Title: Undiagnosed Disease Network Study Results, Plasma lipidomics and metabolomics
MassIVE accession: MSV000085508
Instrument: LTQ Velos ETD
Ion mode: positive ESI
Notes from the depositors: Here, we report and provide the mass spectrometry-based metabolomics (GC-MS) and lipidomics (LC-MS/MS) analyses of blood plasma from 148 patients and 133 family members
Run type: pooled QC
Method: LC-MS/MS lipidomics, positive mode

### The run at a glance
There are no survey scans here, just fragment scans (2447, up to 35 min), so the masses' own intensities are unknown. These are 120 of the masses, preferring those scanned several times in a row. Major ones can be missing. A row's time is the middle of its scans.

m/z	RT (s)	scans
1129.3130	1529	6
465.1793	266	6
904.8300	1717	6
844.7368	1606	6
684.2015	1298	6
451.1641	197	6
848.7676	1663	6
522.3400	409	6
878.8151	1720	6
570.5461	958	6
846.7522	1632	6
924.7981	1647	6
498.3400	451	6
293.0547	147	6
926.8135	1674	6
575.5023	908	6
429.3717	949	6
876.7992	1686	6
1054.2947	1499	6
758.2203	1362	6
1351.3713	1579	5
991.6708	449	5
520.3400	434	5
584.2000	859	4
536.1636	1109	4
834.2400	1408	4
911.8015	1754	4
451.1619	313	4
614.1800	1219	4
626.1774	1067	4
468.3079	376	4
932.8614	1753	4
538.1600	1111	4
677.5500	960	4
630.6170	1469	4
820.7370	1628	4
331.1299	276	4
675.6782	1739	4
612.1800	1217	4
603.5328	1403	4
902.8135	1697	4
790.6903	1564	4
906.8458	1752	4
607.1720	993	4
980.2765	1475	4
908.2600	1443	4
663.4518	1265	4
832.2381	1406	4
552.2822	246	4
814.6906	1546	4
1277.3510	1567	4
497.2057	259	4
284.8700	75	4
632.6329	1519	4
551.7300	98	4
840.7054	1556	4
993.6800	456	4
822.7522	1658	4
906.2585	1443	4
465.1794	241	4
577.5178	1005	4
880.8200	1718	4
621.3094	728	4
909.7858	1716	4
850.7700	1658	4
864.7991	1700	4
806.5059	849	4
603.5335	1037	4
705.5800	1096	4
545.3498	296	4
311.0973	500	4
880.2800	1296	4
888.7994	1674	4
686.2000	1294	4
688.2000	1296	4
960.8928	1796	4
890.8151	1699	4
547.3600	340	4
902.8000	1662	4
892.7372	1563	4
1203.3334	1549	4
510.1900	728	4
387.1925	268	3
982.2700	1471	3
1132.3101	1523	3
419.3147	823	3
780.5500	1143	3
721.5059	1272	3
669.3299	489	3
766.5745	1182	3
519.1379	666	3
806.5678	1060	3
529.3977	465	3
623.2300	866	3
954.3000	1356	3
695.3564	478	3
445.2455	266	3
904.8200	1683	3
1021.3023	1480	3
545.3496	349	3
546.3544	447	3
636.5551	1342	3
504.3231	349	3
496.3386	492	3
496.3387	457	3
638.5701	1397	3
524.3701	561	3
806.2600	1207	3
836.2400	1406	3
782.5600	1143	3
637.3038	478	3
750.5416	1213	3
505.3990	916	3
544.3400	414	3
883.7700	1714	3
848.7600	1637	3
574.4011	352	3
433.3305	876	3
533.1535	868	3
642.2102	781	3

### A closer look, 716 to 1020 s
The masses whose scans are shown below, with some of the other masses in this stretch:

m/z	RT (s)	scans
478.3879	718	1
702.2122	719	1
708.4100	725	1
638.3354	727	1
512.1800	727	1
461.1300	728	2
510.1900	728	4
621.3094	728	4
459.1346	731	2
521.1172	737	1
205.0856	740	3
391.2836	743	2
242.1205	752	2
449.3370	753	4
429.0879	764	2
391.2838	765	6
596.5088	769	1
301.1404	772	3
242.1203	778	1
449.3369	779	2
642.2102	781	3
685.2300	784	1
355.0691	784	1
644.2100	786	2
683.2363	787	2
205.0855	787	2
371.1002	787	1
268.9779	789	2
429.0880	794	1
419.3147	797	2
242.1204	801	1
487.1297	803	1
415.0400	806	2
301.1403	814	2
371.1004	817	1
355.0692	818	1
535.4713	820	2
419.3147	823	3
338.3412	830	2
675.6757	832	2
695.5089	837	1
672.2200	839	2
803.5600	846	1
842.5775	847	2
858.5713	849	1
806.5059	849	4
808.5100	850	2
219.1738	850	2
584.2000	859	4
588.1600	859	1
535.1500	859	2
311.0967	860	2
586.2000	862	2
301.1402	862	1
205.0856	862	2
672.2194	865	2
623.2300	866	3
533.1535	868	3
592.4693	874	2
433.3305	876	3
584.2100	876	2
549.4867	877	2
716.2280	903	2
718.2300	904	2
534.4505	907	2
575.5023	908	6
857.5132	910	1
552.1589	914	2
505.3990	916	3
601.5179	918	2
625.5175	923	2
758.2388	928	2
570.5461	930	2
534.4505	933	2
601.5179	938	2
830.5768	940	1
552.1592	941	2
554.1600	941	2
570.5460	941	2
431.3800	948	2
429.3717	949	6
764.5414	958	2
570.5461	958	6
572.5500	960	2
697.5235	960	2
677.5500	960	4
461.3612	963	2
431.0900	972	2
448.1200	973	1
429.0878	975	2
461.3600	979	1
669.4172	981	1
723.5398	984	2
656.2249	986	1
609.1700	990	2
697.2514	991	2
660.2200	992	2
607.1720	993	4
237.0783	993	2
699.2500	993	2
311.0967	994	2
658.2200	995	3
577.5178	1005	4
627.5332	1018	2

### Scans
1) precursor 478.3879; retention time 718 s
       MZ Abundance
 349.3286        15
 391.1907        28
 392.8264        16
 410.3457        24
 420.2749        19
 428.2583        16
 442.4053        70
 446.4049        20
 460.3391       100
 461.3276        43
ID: Best ion formula, uncertain: C29H52NO4+. This scan alone may not settle the call. Some main peaks are unassigned, so the spectrum may be mixed.

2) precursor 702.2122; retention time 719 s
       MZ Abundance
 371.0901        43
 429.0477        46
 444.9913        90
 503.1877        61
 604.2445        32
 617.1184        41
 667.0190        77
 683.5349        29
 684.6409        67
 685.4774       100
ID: Reads as siloxane background ion. This scan alone may not settle the call. Estimated probability 0.93.

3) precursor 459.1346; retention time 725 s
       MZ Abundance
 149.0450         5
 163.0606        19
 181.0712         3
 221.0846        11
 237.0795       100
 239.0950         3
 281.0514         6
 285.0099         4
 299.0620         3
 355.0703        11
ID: Formula candidates: C17H31O10S2+ 0.12. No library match.

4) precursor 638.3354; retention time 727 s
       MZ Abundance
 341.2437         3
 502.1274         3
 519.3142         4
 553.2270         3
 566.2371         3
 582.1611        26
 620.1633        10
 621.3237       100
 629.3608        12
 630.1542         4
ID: Best ion formula, uncertain: C33H54NO7P2+. Another ion of the same compound would help confirm this. Some main peaks are unassigned, so the spectrum may be mixed.

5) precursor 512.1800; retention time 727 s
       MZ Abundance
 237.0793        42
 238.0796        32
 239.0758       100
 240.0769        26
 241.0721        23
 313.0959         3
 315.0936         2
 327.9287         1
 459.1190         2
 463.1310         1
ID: No formula scored well. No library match.

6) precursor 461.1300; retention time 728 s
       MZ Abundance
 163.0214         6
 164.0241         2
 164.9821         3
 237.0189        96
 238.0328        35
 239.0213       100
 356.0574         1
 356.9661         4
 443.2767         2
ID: Formula candidates: C21H25N4O4S2+ 0.46. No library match.

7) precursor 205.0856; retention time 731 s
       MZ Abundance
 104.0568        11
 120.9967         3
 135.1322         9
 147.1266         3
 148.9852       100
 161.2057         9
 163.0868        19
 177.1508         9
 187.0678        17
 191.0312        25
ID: Best ion formula, uncertain: C12H13O3+. This scan alone may not settle the call. Some main peaks are unassigned, so the spectrum may be mixed.

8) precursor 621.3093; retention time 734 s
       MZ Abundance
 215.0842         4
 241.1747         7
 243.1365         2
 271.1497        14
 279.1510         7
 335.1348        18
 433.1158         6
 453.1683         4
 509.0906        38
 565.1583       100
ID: The ion is C33H51O7P2+. This scan alone may not settle the call. Some main peaks are unassigned, so the spectrum may be mixed.

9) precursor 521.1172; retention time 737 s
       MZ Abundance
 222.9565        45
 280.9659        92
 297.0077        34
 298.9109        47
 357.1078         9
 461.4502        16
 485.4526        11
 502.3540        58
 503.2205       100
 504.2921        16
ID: Reads as siloxane background ion. This scan alone may not settle the call. Estimated probability 0.93.

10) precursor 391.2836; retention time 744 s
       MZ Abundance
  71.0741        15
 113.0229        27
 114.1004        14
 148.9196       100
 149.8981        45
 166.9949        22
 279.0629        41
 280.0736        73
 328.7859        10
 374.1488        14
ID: Best ion formula, uncertain: C24H39O4+. This scan alone may not settle the call. Some main peaks are unassigned, so the spectrum may be mixed.

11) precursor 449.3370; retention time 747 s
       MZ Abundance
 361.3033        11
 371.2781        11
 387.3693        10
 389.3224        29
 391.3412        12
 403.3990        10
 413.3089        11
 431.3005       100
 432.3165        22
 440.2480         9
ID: Best ion formula, uncertain: C26H45N2O4+.

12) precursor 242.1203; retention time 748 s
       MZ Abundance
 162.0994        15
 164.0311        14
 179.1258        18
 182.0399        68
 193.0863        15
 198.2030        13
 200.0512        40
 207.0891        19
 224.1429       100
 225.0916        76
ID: Best ion formula, uncertain: C12H20NO2S+. This scan alone may not settle the call. Some main peaks are unassigned, so the spectrum may be mixed.

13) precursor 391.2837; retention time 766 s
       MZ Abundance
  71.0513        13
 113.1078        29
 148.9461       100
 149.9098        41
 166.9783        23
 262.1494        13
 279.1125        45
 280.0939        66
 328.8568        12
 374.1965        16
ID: Best ion formula, uncertain: C24H39O4+. This scan alone may not settle the call. Some main peaks are unassigned, so the spectrum may be mixed.

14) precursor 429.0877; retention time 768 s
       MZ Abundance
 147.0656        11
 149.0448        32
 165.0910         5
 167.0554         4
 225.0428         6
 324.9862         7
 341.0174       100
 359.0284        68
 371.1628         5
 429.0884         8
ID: Reads as siloxane background ion. Estimated probability 0.95.

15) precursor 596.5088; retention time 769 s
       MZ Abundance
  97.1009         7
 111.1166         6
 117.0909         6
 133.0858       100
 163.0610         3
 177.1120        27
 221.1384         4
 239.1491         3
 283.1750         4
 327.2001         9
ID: [M+NH4]+ of C32H66O8; a weak lead is CCCCCCCCCCCCCCCCCCOCCOCCOCCOCCOCCOCCOCCO or something close to it. Estimated probability 0.68. Class: Organooxygen compounds.
Assigned peaks: 97.1009 = C7H13+; 111.1166 = C8H15+; 117.0909 = C6H13O2+; 283.1750 = C12H27O7+; 327.2001 = C14H31O8+

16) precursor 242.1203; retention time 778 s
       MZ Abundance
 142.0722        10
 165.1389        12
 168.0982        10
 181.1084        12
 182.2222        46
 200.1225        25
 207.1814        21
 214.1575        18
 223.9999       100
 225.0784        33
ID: Best ion formula, uncertain: C12H20NO2S+. This scan alone may not settle the call. Some main peaks are unassigned, so the spectrum may be mixed.

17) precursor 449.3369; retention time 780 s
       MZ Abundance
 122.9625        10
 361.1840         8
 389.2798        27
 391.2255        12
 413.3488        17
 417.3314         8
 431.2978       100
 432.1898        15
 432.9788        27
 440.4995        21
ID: Best ion formula, uncertain: C26H45N2O4+. This scan alone may not settle the call. Some main peaks are unassigned, so the spectrum may be mixed.

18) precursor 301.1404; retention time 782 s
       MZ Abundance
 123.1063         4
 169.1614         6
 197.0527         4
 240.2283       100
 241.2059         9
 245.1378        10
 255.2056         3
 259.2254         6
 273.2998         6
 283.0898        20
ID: The ion is C16H22NaO4+. Another ion of the same compound would help confirm this.

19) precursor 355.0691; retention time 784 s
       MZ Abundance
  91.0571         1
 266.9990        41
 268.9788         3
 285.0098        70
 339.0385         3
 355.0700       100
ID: Reads as siloxane background ion. Estimated probability 0.95.

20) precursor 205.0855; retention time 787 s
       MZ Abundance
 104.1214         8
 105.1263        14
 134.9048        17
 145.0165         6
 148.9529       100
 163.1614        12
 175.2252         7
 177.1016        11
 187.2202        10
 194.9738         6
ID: Best ion formula, uncertain: C12H13O3+. This scan alone may not settle the call. Some main peaks are unassigned, so the spectrum may be mixed.

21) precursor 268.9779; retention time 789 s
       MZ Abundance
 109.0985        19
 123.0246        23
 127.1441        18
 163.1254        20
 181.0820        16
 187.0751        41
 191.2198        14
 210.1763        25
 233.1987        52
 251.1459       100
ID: Reads as inorganic or metal-containing ion. This scan alone may not settle the call. Estimated probability 0.78.

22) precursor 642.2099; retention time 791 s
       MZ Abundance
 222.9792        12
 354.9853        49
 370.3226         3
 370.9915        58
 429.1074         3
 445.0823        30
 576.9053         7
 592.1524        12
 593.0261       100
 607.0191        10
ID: Reads as siloxane background ion. This scan alone may not settle the call. Estimated probability 0.93.

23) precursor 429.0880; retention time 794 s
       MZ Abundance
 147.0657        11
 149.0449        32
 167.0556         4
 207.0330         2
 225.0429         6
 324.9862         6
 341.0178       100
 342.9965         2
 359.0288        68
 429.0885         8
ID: Reads as siloxane background ion. Estimated probability 0.95.

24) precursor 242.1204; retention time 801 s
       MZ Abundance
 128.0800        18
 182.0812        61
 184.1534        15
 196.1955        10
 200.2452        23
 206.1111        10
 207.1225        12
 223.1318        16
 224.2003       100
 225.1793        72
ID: Best ion formula, uncertain: C12H20NO2S+. This scan alone may not settle the call. Some main peaks are unassigned, so the spectrum may be mixed.

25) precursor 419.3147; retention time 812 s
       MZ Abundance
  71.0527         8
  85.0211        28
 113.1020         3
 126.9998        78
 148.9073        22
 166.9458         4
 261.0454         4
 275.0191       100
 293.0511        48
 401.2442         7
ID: Best ion formula, uncertain: C26H43O4+. Some main peaks are unassigned, so the spectrum may be mixed.

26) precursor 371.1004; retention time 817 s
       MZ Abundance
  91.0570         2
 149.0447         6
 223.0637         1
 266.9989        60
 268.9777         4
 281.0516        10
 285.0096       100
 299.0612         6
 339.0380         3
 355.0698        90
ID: Reads as siloxane background ion. This scan alone may not settle the call. Estimated probability 0.93.

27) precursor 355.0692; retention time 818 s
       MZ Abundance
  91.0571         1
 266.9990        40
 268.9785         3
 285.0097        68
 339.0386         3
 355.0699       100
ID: Reads as siloxane background ion. Estimated probability 0.95.

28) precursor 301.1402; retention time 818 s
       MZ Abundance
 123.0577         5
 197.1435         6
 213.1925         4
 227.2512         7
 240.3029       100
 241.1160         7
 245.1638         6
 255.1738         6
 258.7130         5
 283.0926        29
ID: The ion is C16H22NaO4+. Another ion of the same compound would help confirm this.

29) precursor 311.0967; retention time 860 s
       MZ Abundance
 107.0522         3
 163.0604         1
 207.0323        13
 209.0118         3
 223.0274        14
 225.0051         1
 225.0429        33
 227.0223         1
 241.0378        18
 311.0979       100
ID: Reads as siloxane background ion. Estimated probability 0.95.

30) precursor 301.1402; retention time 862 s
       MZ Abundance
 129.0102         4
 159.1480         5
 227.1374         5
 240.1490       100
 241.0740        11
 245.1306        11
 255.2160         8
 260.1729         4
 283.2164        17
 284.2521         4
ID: Best ion formula, uncertain: C16H22NaO4+. This scan alone may not settle the call. Estimated probability 0.80.
Structure candidates for C16H22O4 [M+Na]+, most likely first: Dibutyl phthalate, CCCCOC(=O)c1ccccc1C(=O)OCCCC (0.20); Diisobutyl phthalate, CC(C)COC(=O)c1ccccc1C(=O)OCC(C)C (0.03); other (0.77)
Assigned peaks: 240.1490 = C15H21NaO+•

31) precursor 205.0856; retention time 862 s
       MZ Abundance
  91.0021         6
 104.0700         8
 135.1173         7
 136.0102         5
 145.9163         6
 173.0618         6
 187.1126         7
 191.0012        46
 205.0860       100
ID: Best ion formula, uncertain: C12H13O3+. This scan alone may not settle the call.

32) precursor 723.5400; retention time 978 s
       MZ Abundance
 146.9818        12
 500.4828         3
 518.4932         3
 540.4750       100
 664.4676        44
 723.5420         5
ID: A weak lead: SM 34:2;O2, C39H77N2O6P, [M+Na]+. Estimated probability 0.55.
Assigned peaks: 146.9818 = C2H5NaO4P+; 664.4676 = C36H68NNaO6P+ (C3H9N lost); 723.5420 = C39H77N2NaO6P+ precursor

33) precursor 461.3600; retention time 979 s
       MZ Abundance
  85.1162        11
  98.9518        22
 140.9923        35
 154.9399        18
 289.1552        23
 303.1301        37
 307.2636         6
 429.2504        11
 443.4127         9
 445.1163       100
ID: Best ion formula, uncertain: C29H49O4+. This scan alone may not settle the call. Some main peaks are unassigned, so the spectrum may be mixed.

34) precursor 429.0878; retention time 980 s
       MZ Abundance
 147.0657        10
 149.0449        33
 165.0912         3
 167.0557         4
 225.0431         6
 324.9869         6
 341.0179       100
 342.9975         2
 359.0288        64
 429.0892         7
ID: Reads as siloxane background ion. Estimated probability 0.95.

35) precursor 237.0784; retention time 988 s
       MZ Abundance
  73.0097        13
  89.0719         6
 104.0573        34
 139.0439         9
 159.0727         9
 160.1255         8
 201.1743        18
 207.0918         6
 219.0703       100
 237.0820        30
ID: Best ion formula, uncertain: C12H14ClN2O+.

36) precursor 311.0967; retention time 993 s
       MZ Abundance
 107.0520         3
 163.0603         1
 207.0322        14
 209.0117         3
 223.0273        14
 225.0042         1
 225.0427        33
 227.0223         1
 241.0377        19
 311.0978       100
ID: Reads as siloxane background ion. Estimated probability 0.95.

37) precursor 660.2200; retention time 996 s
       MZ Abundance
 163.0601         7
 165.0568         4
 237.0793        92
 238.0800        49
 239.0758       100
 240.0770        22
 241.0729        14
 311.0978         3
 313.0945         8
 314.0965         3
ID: Low-mass fragments fit 163.0601 C6H11O5+. Formula candidates: C31H38N3O11S+ 0.08. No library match.

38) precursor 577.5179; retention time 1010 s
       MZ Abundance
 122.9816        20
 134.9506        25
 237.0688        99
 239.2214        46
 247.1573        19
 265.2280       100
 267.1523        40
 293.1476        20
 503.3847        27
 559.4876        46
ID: The ion is C37H69O4+. This scan alone may not settle the call.

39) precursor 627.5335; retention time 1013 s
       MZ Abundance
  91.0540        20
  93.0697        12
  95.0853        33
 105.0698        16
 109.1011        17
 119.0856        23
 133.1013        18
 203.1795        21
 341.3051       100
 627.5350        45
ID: Best ion formula, uncertain: C41H71O4+.
Assigned peaks: 91.0540 = C7H7+; 93.0697 = C7H9+; 95.0853 = C7H11+; 105.0698 = C8H9+; 109.1011 = C8H13+; 119.0856 = C9H11+; 133.1013 = C10H13+; 203.1795 = C15H23+; 341.3051 = C21H41O3+; 627.5350 = C41H71O4+ precursor

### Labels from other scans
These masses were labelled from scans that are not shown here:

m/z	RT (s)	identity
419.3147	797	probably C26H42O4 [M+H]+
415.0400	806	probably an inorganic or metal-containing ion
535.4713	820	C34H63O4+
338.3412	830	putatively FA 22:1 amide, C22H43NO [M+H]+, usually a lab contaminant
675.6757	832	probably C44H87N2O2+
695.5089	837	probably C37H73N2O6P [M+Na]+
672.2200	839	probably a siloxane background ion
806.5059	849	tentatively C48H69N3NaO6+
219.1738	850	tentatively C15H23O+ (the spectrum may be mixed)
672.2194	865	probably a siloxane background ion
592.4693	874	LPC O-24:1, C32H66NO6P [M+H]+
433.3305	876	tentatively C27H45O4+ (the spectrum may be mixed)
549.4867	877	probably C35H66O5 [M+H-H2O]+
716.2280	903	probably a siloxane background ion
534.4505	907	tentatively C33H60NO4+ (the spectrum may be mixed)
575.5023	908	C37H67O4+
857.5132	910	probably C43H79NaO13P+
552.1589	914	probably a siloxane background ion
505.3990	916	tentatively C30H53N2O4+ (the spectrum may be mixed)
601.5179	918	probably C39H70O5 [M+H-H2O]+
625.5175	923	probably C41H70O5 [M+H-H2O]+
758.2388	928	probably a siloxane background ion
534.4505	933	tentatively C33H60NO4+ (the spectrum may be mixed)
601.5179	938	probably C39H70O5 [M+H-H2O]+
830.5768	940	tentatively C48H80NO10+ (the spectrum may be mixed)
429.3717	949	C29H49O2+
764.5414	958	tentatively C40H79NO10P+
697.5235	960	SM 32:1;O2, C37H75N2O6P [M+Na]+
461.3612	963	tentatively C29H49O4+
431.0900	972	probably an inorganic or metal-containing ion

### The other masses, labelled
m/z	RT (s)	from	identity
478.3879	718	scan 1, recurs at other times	tentatively C29H52NO4+ (the spectrum may be mixed) (perhaps background, or a peak's tail)
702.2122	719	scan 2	probably a siloxane background ion
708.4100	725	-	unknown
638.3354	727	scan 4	tentatively C33H54NO7P2+ (the spectrum may be mixed)
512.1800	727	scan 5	unknown
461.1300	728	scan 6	unknown
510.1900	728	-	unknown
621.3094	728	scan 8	probably C33H51O7P2+ (the spectrum may be mixed)
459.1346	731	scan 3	unknown
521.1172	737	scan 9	probably a siloxane background ion
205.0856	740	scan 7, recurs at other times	tentatively C12H13O3+ (the spectrum may be mixed) (perhaps background, or a peak's tail)
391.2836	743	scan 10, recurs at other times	tentatively C24H39O4+ (the spectrum may be mixed) (perhaps background, or a peak's tail)
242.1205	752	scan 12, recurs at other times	tentatively C12H20NO2S+ (the spectrum may be mixed) (perhaps background, or a peak's tail)
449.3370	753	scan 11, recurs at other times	tentatively C26H45N2O4+ (perhaps background, or a peak's tail)
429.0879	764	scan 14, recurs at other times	probably a siloxane background ion (perhaps background, or a peak's tail)
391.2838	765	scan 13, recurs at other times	tentatively C24H39O4+ (the spectrum may be mixed) (perhaps background, or a peak's tail)
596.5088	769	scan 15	tentatively CCCCCCCCCCCCCCCCCCOCCOCCOCCOCCOCCOCCOCCO or an isomer, C32H66O8 [M+NH4]+, usually a lab contaminant
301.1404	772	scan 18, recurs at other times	probably C16H22NaO4+ (perhaps background, or a peak's tail)
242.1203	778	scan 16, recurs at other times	tentatively C12H20NO2S+ (the spectrum may be mixed) (perhaps background, or a peak's tail)
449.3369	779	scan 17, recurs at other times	tentatively C26H45N2O4+ (the spectrum may be mixed) (perhaps background, or a peak's tail)
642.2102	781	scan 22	probably a siloxane background ion
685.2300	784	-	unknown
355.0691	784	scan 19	probably a siloxane background ion
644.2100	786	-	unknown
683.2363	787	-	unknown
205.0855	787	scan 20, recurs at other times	tentatively C12H13O3+ (the spectrum may be mixed) (perhaps background, or a peak's tail)
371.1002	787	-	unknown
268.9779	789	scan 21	probably an inorganic or metal-containing ion
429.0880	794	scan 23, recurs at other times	probably a siloxane background ion (perhaps background, or a peak's tail)
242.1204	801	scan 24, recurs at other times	tentatively C12H20NO2S+ (the spectrum may be mixed) (perhaps background, or a peak's tail)
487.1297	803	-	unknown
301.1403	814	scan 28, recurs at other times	probably C16H22NaO4+ (perhaps background, or a peak's tail)
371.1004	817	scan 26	probably a siloxane background ion
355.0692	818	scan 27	probably a siloxane background ion
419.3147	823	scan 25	tentatively C26H43O4+ (the spectrum may be mixed)
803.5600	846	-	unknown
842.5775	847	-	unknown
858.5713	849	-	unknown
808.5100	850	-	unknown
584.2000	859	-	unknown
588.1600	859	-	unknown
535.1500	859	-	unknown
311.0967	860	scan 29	probably a siloxane background ion
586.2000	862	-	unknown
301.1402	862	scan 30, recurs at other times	tentatively C16H22NaO4+ (perhaps background, or a peak's tail)
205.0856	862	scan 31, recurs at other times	tentatively C12H13O3+ (perhaps background, or a peak's tail)
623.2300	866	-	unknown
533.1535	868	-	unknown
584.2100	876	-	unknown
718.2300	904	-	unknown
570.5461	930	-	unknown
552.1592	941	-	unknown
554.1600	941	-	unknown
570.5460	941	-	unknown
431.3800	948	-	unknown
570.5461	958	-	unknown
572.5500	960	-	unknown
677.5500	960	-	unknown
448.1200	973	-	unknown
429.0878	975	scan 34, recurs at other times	probably a siloxane background ion (perhaps background, or a peak's tail)
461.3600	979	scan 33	tentatively C29H49O4+ (the spectrum may be mixed)
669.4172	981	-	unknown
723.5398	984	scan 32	tentatively SM 34:2;O2, C39H77N2O6P [M+Na]+
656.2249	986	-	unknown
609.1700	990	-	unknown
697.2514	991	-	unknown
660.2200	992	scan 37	unknown
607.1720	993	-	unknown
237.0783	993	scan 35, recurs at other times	tentatively C12H14ClN2O+ (perhaps background, or a peak's tail)
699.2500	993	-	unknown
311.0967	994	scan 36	probably a siloxane background ion
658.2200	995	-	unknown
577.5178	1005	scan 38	probably C37H69O4+
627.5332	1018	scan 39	tentatively C41H71O4+